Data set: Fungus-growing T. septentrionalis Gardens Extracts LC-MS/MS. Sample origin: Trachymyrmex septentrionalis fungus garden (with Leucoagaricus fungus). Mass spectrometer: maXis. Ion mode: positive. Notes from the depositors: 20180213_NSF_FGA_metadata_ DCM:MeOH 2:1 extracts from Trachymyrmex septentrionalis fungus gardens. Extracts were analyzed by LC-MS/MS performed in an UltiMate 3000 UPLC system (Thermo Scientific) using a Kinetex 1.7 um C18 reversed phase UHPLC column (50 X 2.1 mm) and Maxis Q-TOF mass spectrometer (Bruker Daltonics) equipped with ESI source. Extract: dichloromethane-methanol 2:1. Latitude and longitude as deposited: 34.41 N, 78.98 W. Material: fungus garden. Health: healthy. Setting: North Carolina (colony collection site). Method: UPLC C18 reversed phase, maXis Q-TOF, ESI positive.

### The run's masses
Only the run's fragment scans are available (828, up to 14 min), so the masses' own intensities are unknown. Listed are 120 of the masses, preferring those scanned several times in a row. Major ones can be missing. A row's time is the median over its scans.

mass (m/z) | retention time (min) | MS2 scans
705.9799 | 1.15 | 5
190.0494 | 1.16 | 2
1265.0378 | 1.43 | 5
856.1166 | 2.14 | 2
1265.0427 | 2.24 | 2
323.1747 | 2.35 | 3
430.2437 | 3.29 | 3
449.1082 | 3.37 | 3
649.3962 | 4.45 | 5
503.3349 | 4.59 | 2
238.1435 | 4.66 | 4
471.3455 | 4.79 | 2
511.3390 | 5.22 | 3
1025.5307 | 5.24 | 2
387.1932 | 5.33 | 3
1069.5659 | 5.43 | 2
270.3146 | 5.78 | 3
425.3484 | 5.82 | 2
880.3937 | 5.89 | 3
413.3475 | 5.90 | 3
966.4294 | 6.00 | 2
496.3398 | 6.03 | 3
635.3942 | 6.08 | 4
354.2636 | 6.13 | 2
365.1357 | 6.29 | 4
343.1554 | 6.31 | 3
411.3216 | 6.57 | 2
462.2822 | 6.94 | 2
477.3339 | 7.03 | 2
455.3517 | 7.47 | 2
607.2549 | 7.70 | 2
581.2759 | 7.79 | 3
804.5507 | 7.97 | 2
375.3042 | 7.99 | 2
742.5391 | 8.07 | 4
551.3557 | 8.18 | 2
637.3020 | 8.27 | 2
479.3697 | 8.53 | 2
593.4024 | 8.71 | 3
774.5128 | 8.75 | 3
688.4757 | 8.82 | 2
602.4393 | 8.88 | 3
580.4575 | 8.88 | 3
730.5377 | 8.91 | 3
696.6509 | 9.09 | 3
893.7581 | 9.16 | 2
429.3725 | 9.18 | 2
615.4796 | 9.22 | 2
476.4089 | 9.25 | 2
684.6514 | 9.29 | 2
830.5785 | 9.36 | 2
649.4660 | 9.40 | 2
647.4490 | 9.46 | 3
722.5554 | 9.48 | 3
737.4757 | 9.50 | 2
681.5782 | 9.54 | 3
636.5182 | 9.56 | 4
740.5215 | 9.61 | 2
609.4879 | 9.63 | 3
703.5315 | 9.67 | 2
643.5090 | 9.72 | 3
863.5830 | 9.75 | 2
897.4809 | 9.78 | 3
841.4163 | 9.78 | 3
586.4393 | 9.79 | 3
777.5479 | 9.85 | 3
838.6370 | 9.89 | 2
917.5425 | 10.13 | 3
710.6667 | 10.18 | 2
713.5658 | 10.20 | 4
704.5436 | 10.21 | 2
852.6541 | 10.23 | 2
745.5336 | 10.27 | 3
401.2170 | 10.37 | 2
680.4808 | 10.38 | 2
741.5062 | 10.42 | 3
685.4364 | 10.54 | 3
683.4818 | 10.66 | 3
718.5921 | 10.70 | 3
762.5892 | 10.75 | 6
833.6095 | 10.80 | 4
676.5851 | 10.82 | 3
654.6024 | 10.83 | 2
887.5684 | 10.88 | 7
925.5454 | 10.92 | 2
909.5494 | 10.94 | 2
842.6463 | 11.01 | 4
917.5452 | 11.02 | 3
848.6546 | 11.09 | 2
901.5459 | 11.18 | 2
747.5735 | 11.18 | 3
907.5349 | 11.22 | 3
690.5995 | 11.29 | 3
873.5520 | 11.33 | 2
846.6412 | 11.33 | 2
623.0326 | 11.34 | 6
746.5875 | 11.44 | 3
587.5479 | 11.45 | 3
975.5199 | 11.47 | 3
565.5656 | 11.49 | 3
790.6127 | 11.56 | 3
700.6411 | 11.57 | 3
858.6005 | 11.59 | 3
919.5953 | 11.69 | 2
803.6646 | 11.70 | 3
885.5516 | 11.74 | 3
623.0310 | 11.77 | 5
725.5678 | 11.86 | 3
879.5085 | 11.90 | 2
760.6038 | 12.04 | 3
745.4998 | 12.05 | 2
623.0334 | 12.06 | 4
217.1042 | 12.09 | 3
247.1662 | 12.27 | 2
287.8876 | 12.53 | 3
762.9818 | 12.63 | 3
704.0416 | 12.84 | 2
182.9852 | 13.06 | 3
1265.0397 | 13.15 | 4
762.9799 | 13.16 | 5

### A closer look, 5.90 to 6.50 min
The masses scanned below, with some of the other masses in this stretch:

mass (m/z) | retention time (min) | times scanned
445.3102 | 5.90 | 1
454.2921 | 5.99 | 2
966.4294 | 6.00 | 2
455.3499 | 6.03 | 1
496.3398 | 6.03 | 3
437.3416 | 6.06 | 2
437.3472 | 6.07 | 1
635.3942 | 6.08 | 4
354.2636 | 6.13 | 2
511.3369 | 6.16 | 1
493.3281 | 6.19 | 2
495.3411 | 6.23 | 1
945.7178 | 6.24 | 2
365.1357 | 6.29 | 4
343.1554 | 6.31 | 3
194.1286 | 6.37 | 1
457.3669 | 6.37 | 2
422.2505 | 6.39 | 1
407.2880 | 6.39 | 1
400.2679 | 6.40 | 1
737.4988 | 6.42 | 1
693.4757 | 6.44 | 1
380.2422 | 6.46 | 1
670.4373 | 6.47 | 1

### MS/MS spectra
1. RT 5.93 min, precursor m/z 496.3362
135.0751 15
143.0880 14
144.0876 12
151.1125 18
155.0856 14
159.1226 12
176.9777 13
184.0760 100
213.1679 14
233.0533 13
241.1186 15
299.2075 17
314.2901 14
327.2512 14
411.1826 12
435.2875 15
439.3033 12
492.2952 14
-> Ion formula C24H51NO7P+; adduct and structure open. This scan alone may not settle the call. Estimated probability 0.92.
Annotated peaks: 435.2875 C22H44O6P+; 327.2512 C19H35O4+; 241.1186 C9H22O5P+; 184.0760 C12H10NO+; 155.0856 C12H11+; 151.1125 C10H15O+

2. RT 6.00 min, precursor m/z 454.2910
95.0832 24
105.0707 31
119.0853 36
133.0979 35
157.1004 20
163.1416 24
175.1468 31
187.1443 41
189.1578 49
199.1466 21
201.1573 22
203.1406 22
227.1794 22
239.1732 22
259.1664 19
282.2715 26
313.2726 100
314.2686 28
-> LPE 16:0, C21H44NO7P, [M+H]+; lysophosphatidylethanolamine by its class-specific fragments.
Annotated peaks: 314.2686 C18H36NO3+; 313.2726 C19H37O3+; 227.1794 C17H23+; 157.1004 C12H13+; 119.0853 C9H11+; 105.0707 C8H9+

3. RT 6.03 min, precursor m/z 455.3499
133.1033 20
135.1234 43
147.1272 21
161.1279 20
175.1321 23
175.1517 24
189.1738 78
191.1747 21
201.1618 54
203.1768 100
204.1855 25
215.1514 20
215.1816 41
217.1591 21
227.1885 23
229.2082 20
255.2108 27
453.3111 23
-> Tentative composition C30H47O3+. Much of the strong signal is not assigned to this ion.

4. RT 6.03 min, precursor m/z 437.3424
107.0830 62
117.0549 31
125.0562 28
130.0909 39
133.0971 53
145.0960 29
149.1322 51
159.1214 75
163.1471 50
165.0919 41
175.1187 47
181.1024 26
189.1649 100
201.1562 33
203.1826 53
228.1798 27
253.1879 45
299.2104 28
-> Small ions: 149.1322 C11H17+, 145.0960 C6H13N2O2+, 117.0549 C5H9O3+. No confident formula. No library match.

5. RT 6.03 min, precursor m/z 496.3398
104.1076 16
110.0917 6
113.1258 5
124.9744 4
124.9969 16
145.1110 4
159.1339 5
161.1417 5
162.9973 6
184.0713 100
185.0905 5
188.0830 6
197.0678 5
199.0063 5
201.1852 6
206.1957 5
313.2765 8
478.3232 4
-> Ion formula C24H51NO7P+; adduct and structure open.

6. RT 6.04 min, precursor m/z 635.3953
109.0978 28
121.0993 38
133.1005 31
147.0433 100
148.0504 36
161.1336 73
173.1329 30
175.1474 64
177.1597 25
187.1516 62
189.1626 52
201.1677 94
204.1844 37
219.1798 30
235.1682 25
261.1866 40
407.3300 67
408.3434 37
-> Tentative composition C39H55O7+.

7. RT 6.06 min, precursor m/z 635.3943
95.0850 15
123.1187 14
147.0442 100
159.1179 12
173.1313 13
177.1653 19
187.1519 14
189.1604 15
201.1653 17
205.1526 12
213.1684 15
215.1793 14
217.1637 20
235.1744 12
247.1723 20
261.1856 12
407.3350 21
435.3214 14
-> Tentative composition C39H55O7+. Estimated probability 0.84.
Annotated peaks: 261.1856 C17H25O2+; 215.1793 C16H23+; 201.1653 C15H21+; 177.1653 C13H21+; 173.1313 C13H17+; 159.1179 C12H15+; 147.0442 C9H7O2+; 95.0850 C7H11+
Chance of each structure for C39H54O7 [M+H]+: CC1(C)CCC2(C(=O)O)CCC3(C)C(=CCC4C5(C)CC(O)C(O)C(C)(COC(=O)C=Cc6ccc(O)cc6)C5CCC43C)C2C1, p=17%; 3-O-trans-p-coumaroyltormentic acid, CC1CCC2(C(=O)O)CCC3(C)C(=CCC4C5(C)CC(O)C(OC(=O)C=Cc6ccc(O)cc6)C(C)(C)C5CCC43C)C2C1(C)O, p=11%; 3-trans-p-Coumaroylrotundic acid, CC1CCC2(C(=O)O)CCC3(C)C(=CCC4C5(C)CCC(OC(=O)C=Cc6ccc(O)cc6)C(C)(CO)C5CCC43C)C2C1(C)O, p=11%; 3-O-Coumaroylasiatic acid, CC1CCC2(C(=O)O)CCC3(C)C(=CCC4C5(C)CC(O)C(OC(=O)C=Cc6ccc(O)cc6)C(C)(CO)C5CCC43C)C2C1C, p=4%; CC1CCC2(C(=O)O)CCC3(C)C(=CCC4C5(C)CC(O)C(O)C(C)(COC(=O)C=Cc6ccc(O)cc6)C5CCC43C)C2C1C, p=4%; other, p=53%

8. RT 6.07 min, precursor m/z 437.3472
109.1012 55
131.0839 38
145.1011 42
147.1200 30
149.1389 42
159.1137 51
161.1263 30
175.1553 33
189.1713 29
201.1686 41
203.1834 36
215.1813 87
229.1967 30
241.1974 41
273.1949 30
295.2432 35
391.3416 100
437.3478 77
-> Neutral losses: CH2O2 to 391.3416. Small ions: 149.1389 C5H17N4O+, 145.1011 C11H13+, 109.1012 C8H13+. Candidate ion formulas, none certain: C24H45N4O3+, score 0.28. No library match.

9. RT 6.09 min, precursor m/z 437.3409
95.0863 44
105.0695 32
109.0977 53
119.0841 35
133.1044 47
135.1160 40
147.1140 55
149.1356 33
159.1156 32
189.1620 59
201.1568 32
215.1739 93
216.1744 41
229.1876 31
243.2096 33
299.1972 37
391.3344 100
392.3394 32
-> Neutral losses: CH2O2 to 391.3344. Small ions: 105.0695 C8H9+, 95.0863 C7H11+. No confident formula. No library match.

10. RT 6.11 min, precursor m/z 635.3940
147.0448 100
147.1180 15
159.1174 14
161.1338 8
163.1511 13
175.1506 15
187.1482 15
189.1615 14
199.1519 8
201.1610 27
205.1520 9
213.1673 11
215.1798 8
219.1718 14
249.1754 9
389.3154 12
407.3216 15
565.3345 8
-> Tentative composition C39H55O7+. This scan alone may not settle the call. Estimated probability 0.80.
Annotated peaks: 565.3345 C38H45O4+; 215.1798 C16H23+; 187.1482 C14H19+; 161.1338 C12H17+; 159.1174 C12H15+; 147.1180 C11H15+; 147.0448 C9H7O2+
Chance of each structure for C39H54O7 [M+H]+: 3-O-trans-p-coumaroyltormentic acid, CC1CCC2(C(=O)O)CCC3(C)C(=CCC4C5(C)CC(O)C(OC(=O)C=Cc6ccc(O)cc6)C(C)(C)C5CCC43C)C2C1(C)O, p=10%; 3-trans-p-Coumaroylrotundic acid, CC1CCC2(C(=O)O)CCC3(C)C(=CCC4C5(C)CCC(OC(=O)C=Cc6ccc(O)cc6)C(C)(CO)C5CCC43C)C2C1(C)O, p=8%; 3-O-Coumaroylasiatic acid, CC1CCC2(C(=O)O)CCC3(C)C(=CCC4C5(C)CC(O)C(OC(=O)C=Cc6ccc(O)cc6)C(C)(CO)C5CCC43C)C2C1C, p=5%; other, p=77%

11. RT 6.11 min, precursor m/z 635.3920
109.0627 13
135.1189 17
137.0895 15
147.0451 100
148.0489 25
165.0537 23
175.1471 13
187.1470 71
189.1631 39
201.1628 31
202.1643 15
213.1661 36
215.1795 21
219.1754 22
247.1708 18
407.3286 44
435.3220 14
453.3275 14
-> Tentative composition C39H55O7+. Estimated probability 0.81.
Annotated peaks: 407.3286 C29H43O+; 247.1708 C16H23O2+; 219.1754 C15H23O+; 215.1795 C16H23+; 201.1628 C15H21+; 189.1631 C14H21+; 187.1470 C14H19+; 175.1471 C13H19+; 165.0537 C9H9O3+; 147.0451 C9H7O2+
Chance of each structure for C39H54O7 [M+H]+: 3-O-trans-p-coumaroyltormentic acid, CC1CCC2(C(=O)O)CCC3(C)C(=CCC4C5(C)CC(O)C(OC(=O)C=Cc6ccc(O)cc6)C(C)(C)C5CCC43C)C2C1(C)O, p=14%; 3-trans-p-Coumaroylrotundic acid, CC1CCC2(C(=O)O)CCC3(C)C(=CCC4C5(C)CCC(OC(=O)C=Cc6ccc(O)cc6)C(C)(CO)C5CCC43C)C2C1(C)O, p=10%; 3-O-Coumaroylasiatic acid, CC1CCC2(C(=O)O)CCC3(C)C(=CCC4C5(C)CC(O)C(OC(=O)C=Cc6ccc(O)cc6)C(C)(CO)C5CCC43C)C2C1C, p=8%; 3-O-Coumaroylarjunolic acid, CC1(C)CCC2(C(=O)O)CCC3(C)C(=CCC4C5(C)CC(O)C(OC(=O)C=Cc6ccc(O)cc6)C(C)(CO)C5CCC43C)C2C1, p=3%; other, p=65%

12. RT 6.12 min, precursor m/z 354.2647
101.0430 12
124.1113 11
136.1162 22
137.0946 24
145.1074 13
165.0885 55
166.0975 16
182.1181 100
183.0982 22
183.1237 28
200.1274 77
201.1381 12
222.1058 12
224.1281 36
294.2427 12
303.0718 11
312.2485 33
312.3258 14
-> Tentative composition C20H36NO4+.

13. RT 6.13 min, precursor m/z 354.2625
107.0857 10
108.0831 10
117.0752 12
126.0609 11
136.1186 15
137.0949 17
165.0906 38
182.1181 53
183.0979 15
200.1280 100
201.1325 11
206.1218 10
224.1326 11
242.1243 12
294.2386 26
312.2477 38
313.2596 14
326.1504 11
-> Ion formula C20H36NO4+; adduct and structure open. Estimated probability 0.97.
Annotated peaks: 200.1280 C10H18NO3+; 182.1181 C10H16NO2+; 165.0906 C10H13O2+; 107.0857 C8H11+

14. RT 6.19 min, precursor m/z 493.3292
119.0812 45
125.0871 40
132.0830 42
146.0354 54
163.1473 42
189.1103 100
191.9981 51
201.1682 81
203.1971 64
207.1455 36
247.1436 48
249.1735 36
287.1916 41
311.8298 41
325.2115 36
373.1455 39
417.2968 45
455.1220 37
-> Ion formula C30H46NaO4+; adduct and structure open. This ion alone may not settle the call.

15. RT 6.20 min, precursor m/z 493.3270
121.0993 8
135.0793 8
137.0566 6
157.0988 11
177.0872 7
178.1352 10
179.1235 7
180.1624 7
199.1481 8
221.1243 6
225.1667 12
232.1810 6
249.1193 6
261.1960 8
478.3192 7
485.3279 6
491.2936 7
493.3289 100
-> Ion formula C30H46NaO4+; adduct and structure open. This ion alone may not settle the call.

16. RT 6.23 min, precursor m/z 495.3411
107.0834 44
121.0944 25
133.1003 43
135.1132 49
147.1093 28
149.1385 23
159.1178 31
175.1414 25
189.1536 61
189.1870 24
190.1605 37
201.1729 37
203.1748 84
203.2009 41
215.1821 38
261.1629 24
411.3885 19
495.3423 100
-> Small ions: 159.1178 C12H15+. No confident formula. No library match.

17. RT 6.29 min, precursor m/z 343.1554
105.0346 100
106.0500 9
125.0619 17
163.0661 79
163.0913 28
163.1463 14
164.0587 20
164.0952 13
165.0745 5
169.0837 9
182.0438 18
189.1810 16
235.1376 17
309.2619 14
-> Ion formula C20H23O5+; adduct and structure open. This scan alone may not settle the call. Much of the strong signal is not assigned to this ion.

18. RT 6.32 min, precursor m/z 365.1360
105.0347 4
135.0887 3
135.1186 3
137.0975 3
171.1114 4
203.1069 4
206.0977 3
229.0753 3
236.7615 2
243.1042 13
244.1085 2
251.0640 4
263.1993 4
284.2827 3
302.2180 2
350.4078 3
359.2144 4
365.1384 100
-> Tentative composition C20H22NaO5+. This ion alone may not settle the call.

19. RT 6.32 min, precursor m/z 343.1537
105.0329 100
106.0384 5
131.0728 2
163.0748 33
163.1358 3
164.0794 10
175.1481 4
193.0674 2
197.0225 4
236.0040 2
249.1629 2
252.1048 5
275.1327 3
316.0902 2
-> [M+H]+ of C20H22O5; best candidate, uncertain: Di(propylene glycol) dibenzoate, CC(COCC(C)OC(=O)c1ccccc1)OC(=O)c1ccccc1. Estimated probability 0.55. Class: Benzene and substituted derivatives. This scan alone may not settle the call.
Annotated peaks: 163.0748 C10H11O2+; 105.0329 C7H5O+
Chance of each structure for C20H22O5 [M+H]+: Di(propylene glycol) dibenzoate, CC(COCC(C)OC(=O)c1ccccc1)OC(=O)c1ccccc1, p=55%; 2-(2-benzoyloxypropoxy)propyl benzoate, CC(COC(=O)c1ccccc1)OCC(C)OC(=O)c1ccccc1, p=13%; 3-(3-benzoyloxypropoxy)propyl benzoate, O=C(OCCCOCCCOC(=O)c1ccccc1)c1ccccc1, p=10%; 2-(1-benzoyloxypropan-2-yloxy)propyl benzoate, CC(COC(=O)c1ccccc1)OC(C)COC(=O)c1ccccc1, p=5%; other, p=17%

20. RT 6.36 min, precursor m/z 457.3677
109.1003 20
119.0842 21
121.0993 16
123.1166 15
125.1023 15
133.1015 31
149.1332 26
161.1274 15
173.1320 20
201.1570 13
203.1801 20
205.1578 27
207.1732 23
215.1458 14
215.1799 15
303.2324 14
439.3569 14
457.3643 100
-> Ion formula C30H49O3+; adduct and structure open.

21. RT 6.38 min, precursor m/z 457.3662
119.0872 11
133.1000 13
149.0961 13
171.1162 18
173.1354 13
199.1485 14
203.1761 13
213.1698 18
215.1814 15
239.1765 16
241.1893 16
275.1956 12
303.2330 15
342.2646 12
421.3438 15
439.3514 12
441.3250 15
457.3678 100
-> Ion formula C30H49O3+; adduct and structure open.

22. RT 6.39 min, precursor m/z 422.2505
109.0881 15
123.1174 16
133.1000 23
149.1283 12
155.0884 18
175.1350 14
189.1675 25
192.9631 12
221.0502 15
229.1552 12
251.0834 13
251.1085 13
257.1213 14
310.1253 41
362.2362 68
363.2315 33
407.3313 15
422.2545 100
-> Tentative composition C21H37NNaO6+. This ion alone may not settle the call.

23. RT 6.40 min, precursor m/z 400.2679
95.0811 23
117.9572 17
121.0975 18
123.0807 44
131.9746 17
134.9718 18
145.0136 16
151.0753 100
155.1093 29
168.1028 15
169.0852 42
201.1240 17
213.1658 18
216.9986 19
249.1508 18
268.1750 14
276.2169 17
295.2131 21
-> Tentative composition C21H38NO6+. Estimated probability 0.63.
Annotated peaks: 295.2131 C14H31O6+; 276.2169 C14H30NO4+; 268.1750 C11H26NO6+; 169.0852 C9H13O3+; 168.1028 C9H14NO2+; 151.0753 C9H11O2+; 145.0136 C5H5O5+; 123.0807 C8H11O+

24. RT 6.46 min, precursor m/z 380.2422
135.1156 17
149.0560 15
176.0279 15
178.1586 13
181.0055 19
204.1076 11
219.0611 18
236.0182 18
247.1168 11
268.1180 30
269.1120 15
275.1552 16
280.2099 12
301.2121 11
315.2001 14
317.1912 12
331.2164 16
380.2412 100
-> Tentative composition C19H35NNaO5+. This ion alone may not settle the call.

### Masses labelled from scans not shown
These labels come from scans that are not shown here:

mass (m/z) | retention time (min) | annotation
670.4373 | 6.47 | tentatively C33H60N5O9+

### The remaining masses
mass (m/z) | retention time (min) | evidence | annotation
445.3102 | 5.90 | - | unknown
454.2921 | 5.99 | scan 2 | LPE 16:0, C21H44NO7P [M+H]+
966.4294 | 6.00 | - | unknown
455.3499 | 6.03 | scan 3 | tentatively C30H47O3+ (the spectrum may be mixed)
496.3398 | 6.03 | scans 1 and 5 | probably C24H51NO7P+
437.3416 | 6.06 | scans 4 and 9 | unknown
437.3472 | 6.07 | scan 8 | unknown
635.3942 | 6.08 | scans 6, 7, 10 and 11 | tentatively C39H55O7+
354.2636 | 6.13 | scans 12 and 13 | tentatively C20H36NO4+
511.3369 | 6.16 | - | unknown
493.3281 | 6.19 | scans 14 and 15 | probably C30H46NaO4+
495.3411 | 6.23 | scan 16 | unknown
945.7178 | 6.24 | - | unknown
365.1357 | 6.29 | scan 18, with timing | probably [M+Na]+ of the molecule that gives 343.1554 (tentatively Di(propylene glycol) dibenzoate), usually a lab contaminant
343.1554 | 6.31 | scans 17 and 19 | tentatively Di(propylene glycol) dibenzoate, C20H22O5 [M+H]+, usually a lab contaminant
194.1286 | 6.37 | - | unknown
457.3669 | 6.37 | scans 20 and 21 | probably C30H49O3+
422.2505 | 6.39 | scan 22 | tentatively C21H37NNaO6+
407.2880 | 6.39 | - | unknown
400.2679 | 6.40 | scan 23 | tentatively C21H38NO6+
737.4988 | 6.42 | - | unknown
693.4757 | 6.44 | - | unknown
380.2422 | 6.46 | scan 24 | tentatively C19H35NNaO5+

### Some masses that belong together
- At 6.31 min, 2 masses probably come from one molecule, tentatively Di(propylene glycol) dibenzoate (C20H22O5), usually a lab contaminant: 343.1554 [M+H]+ and 365.1357 [M+Na]+.